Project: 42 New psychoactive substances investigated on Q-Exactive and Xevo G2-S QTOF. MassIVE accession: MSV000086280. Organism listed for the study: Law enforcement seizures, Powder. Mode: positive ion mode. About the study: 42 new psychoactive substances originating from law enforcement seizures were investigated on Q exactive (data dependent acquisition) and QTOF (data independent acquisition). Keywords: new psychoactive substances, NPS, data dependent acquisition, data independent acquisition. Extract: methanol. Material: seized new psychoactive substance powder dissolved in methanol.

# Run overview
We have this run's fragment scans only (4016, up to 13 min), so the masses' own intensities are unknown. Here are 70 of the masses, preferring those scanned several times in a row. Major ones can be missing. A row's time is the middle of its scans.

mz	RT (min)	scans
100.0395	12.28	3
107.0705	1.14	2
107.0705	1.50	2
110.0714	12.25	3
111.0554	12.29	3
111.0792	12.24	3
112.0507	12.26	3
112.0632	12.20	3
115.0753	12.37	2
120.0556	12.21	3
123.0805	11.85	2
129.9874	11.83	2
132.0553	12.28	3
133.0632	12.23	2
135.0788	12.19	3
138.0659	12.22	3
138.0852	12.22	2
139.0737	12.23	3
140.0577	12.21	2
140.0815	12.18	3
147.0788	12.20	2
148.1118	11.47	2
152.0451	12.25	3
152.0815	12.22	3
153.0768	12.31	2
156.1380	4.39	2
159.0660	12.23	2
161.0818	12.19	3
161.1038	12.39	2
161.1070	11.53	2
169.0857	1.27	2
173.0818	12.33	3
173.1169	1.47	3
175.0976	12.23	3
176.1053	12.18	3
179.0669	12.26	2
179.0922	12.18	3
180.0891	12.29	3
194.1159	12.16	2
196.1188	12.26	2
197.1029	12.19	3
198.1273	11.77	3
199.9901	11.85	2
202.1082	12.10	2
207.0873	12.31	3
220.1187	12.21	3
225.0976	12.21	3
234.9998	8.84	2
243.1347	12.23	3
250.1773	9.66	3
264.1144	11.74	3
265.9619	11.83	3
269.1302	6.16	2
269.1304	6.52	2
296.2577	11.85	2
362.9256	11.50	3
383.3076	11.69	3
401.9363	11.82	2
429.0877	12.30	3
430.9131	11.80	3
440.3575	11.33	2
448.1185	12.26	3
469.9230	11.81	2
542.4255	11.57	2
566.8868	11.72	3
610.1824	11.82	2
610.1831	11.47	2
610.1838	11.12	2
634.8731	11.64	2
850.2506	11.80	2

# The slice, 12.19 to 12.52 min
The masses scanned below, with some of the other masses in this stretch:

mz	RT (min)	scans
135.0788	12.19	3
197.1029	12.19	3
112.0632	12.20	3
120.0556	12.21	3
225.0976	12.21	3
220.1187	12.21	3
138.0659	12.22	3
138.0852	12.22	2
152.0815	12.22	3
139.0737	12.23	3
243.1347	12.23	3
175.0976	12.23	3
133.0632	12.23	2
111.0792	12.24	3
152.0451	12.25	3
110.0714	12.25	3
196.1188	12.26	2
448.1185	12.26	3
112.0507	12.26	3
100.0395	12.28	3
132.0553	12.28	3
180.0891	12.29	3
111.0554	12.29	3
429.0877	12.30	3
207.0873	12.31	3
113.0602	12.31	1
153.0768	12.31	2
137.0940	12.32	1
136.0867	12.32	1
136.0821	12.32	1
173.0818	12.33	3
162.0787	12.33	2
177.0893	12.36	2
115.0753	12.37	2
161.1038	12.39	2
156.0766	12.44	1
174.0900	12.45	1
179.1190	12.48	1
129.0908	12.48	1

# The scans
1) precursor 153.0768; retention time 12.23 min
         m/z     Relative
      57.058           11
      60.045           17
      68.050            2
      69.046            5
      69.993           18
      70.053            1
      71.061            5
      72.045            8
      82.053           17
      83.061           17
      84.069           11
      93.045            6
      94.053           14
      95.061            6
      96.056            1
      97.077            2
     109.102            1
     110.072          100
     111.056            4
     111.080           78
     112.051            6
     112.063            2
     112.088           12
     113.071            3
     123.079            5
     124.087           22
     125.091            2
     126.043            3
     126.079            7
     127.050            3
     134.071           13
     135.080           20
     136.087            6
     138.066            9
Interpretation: Best ion formula, uncertain: C6H9N4O+. This ion alone may not settle the call. Estimated probability 0.89.
Peaks: 60.045 = C2H6NO+ (C4H3N3 lost) | 69.046 = C3H5N2+ (C3H4N2O lost) | 71.061 = C3H7N2+ (C3H2N2O lost) | 72.045 = C3H6NO+ (C3H3N3 lost) | 83.061 = C4H7N2+ (C2H2N2O lost) | 93.045 = C5H5N2+ (CH4N2O lost) | 95.061 = C5H7N2+ (CH2N2O lost) | 110.072 = C5H8N3+ (HNCO lost) | 112.051 = C4H6N3O+ (C2H3N lost)

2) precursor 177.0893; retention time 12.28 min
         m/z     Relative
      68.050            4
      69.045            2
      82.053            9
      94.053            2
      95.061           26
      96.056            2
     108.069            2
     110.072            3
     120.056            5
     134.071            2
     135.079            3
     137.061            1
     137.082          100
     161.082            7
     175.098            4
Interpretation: Best ion formula, uncertain: C11H13O2+. This ion alone may not settle the call. Much of the strong signal is not assigned to this ion.

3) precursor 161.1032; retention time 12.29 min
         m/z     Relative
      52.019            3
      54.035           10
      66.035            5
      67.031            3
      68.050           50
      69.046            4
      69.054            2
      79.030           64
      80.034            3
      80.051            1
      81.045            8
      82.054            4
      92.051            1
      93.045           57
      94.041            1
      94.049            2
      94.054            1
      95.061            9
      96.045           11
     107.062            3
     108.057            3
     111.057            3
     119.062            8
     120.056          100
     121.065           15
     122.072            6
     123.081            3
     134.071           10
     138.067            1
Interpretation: By mass alone: 54.035 C3H4N+.

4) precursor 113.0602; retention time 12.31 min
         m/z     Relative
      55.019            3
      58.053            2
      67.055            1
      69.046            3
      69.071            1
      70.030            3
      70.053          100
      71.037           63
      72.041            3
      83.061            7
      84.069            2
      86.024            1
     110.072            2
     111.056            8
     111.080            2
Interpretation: By mass alone: 83.061 C4H7N2+.

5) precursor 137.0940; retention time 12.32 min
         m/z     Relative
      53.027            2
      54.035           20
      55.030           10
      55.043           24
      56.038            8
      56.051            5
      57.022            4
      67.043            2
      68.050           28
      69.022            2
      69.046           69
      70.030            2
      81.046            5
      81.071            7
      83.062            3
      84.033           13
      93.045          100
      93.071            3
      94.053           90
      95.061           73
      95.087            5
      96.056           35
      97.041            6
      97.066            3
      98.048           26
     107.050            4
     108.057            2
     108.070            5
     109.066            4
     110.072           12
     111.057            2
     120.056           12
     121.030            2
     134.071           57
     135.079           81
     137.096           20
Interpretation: By mass alone: 95.061 C5H7N2+, 69.046 C3H5N2+, 68.050 C4H6N+.

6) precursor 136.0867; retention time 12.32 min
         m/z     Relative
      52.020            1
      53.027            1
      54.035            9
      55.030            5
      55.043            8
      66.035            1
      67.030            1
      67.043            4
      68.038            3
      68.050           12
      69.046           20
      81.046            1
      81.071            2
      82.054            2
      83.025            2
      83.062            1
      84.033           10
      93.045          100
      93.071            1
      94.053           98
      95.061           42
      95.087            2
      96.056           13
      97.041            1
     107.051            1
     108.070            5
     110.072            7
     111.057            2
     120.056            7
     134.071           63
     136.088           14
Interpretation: Best ion formula, uncertain: C7H10N3+. This ion alone may not settle the call. Estimated probability 0.62.
Peaks: 54.035 = C3H4N+ (C4H6N2 lost) | 55.030 = C2H3N2+ (C5H7N lost) | 68.050 = C4H6N+ (C3H4N2 lost) | 69.046 = C3H5N2+ (C4H5N lost) | 93.045 = C5H5N2+ (C2H5N lost) | 95.061 = C5H7N2+ (C2H3N lost) | 96.056 = C4H6N3+ (C3H4 lost) | 110.072 = C5H8N3+ (C2H2 lost) | 120.056 = C6H6N3+ (CH4 lost) | 136.088 = precursor

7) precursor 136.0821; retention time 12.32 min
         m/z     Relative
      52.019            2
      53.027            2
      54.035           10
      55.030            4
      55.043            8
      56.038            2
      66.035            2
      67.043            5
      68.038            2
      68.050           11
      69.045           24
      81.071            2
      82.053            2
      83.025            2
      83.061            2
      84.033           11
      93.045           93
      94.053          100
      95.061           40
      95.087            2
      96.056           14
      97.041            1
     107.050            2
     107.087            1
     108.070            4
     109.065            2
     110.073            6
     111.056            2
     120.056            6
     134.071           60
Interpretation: Not annotated.

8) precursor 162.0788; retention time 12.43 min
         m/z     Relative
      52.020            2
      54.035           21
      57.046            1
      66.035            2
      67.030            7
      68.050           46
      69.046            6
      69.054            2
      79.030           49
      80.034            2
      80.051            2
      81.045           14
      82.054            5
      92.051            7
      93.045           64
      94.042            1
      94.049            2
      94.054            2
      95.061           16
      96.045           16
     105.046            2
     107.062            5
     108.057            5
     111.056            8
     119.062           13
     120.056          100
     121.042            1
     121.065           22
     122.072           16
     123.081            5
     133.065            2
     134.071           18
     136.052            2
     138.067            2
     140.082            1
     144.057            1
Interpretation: Best ion formula, uncertain: C7H8N5+. The call may need more than this one scan. Estimated probability 0.63.
Peaks: 54.035 = C3H4N+ | 67.030 = C3H3N2+ (C4H5N3 lost) | 68.050 = C4H6N+ (C3H2N4 lost) | 69.046 = C3H5N2+ (C4H3N3 lost) | 79.030 = C4H3N2+ (C3H5N3 lost) | 81.045 = C4H5N2+ (C3H3N3 lost) | 93.045 = C5H5N2+ (C2H3N3 lost) | 95.061 = C5H7N2+ (C2HN3 lost) | 107.062 = C6H7N2+ (CHN3 lost) | 108.057 = C5H6N3+ (C2H2N2 lost) | 120.056 = C6H6N3+ (CH2N2 lost) | 122.072 = C6H8N3+ (CN2 lost)

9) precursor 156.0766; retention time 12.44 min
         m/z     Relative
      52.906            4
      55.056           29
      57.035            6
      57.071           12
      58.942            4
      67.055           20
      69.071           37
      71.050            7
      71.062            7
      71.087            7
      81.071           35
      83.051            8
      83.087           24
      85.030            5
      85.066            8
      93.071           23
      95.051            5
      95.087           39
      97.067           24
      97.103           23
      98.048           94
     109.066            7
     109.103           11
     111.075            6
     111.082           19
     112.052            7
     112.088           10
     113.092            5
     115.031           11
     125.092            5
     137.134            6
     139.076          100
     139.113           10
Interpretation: Best ion formula, uncertain: C6H10N3O2+. This ion alone may not settle the call. Much of the strong signal is not assigned to this ion.

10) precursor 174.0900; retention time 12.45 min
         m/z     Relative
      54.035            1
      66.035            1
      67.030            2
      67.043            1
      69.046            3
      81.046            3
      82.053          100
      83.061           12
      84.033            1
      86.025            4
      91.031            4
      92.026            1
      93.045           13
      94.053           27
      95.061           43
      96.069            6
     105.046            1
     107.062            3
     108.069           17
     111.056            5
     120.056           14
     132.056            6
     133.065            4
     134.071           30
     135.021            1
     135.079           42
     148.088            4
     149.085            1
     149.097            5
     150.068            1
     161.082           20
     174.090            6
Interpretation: By mass alone: 95.061 C5H7N2+.

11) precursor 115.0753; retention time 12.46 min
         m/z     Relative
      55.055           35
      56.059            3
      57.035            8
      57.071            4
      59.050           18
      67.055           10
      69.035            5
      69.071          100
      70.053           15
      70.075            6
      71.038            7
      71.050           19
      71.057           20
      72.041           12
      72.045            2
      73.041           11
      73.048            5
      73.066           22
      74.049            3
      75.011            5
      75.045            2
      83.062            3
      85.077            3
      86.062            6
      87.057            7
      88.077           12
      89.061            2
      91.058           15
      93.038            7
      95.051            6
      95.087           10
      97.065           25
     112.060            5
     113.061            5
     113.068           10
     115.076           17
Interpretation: Likely formula C6H10O2 ([M+H]+, ion C6H11O2+). Estimated probability 0.91. Class: Lactones.
Peaks: 55.055 = C4H7+ (C2H4O2 lost) | 57.035 = C3H5O+ (C3H6O lost) | 57.071 = C4H9+ (C2H2O2 lost) | 59.050 = C3H7O+ (C3H4O lost) | 67.055 = C5H7+ (CH4O2 lost) | 69.035 = C4H5O+ (C2H6O lost) | 69.071 = C5H9+ (CH2O2 lost) | 71.050 = C4H7O+ (C2H4O lost) | 73.066 = C4H9O+ (C2H2O lost) | 97.065 = C6H9O+ (H2O lost) | 115.076 = precursor

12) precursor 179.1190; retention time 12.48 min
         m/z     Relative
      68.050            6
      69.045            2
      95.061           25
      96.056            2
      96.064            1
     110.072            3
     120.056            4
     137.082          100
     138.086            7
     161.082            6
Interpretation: By mass alone: 95.061 C5H7N2+, 68.050 C4H6N+.

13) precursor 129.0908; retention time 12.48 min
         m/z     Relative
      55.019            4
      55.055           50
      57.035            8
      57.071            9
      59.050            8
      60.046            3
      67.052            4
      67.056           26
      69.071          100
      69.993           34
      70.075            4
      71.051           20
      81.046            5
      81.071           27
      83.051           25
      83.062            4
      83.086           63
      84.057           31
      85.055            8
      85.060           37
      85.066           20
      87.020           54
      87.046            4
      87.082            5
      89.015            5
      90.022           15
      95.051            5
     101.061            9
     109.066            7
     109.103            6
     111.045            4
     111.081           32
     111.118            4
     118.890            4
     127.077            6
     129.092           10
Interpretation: Likely formula C7H12O2 ([M+H]+, ion C7H13O2+). Estimated probability 0.85.
Peaks: 55.019 = C3H3O+ (C4H10O lost) | 55.055 = C4H7+ (C3H6O2 lost) | 57.035 = C3H5O+ (C4H8O lost) | 57.071 = C4H9+ (C3H4O2 lost) | 59.050 = C3H7O+ (C4H6O lost) | 67.056 = C5H7+ (C2H6O2 lost) | 69.071 = C5H9+ (C2H4O2 lost) | 71.051 = C4H7O+ (C3H6O lost) | 81.071 = C6H9+ (CH4O2 lost) | 83.051 = C5H7O+ (C2H6O lost) | 83.086 = C6H11+ (CH2O2 lost) | 85.066 = C5H9O+ (C2H4O lost) | 87.046 = C4H7O2+ (C3H6 lost) | 87.082 = C5H11O+ (C2H2O lost) | 95.051 = C6H7O+ | 101.061 = C5H9O2+ (C2H4 lost) | 111.081 = C7H11O+ (H2O lost) | 129.092 = precursor

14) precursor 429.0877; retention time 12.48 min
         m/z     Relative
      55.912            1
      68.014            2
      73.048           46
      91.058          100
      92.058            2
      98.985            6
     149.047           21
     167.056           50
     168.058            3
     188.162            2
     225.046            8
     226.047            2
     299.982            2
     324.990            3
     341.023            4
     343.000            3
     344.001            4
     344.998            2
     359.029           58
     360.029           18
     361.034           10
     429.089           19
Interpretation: Reads as siloxane background ion. Estimated probability 0.95.

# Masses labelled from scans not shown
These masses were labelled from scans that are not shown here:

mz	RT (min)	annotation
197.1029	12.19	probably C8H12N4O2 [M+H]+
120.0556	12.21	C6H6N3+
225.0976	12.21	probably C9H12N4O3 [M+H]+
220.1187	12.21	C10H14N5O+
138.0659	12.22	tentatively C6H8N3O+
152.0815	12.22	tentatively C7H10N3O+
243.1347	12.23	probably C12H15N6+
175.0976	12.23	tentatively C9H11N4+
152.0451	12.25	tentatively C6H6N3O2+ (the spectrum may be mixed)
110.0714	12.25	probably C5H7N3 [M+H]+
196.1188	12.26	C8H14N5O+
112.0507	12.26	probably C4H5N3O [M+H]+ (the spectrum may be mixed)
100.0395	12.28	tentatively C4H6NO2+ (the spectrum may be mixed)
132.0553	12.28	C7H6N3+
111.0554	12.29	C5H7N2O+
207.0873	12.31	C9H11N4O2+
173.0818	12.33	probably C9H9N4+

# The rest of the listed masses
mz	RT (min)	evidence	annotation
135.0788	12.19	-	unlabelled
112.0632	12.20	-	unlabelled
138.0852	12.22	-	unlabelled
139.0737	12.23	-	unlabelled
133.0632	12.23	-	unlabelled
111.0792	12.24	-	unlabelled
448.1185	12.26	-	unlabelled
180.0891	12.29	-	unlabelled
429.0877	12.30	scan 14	probably a siloxane background ion
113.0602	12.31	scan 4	unlabelled
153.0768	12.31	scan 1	tentatively C6H9N4O+
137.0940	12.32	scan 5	unlabelled
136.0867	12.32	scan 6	tentatively C7H10N3+
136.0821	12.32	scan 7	unlabelled
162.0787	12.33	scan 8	tentatively C7H8N5+
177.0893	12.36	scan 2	tentatively C11H13O2+ (the spectrum may be mixed)
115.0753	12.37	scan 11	probably C6H10O2 [M+H]+
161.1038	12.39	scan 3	unlabelled
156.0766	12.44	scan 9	tentatively C6H10N3O2+ (the spectrum may be mixed)
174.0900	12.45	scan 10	unlabelled
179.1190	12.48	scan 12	unlabelled
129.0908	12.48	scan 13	probably C7H12O2 [M+H]+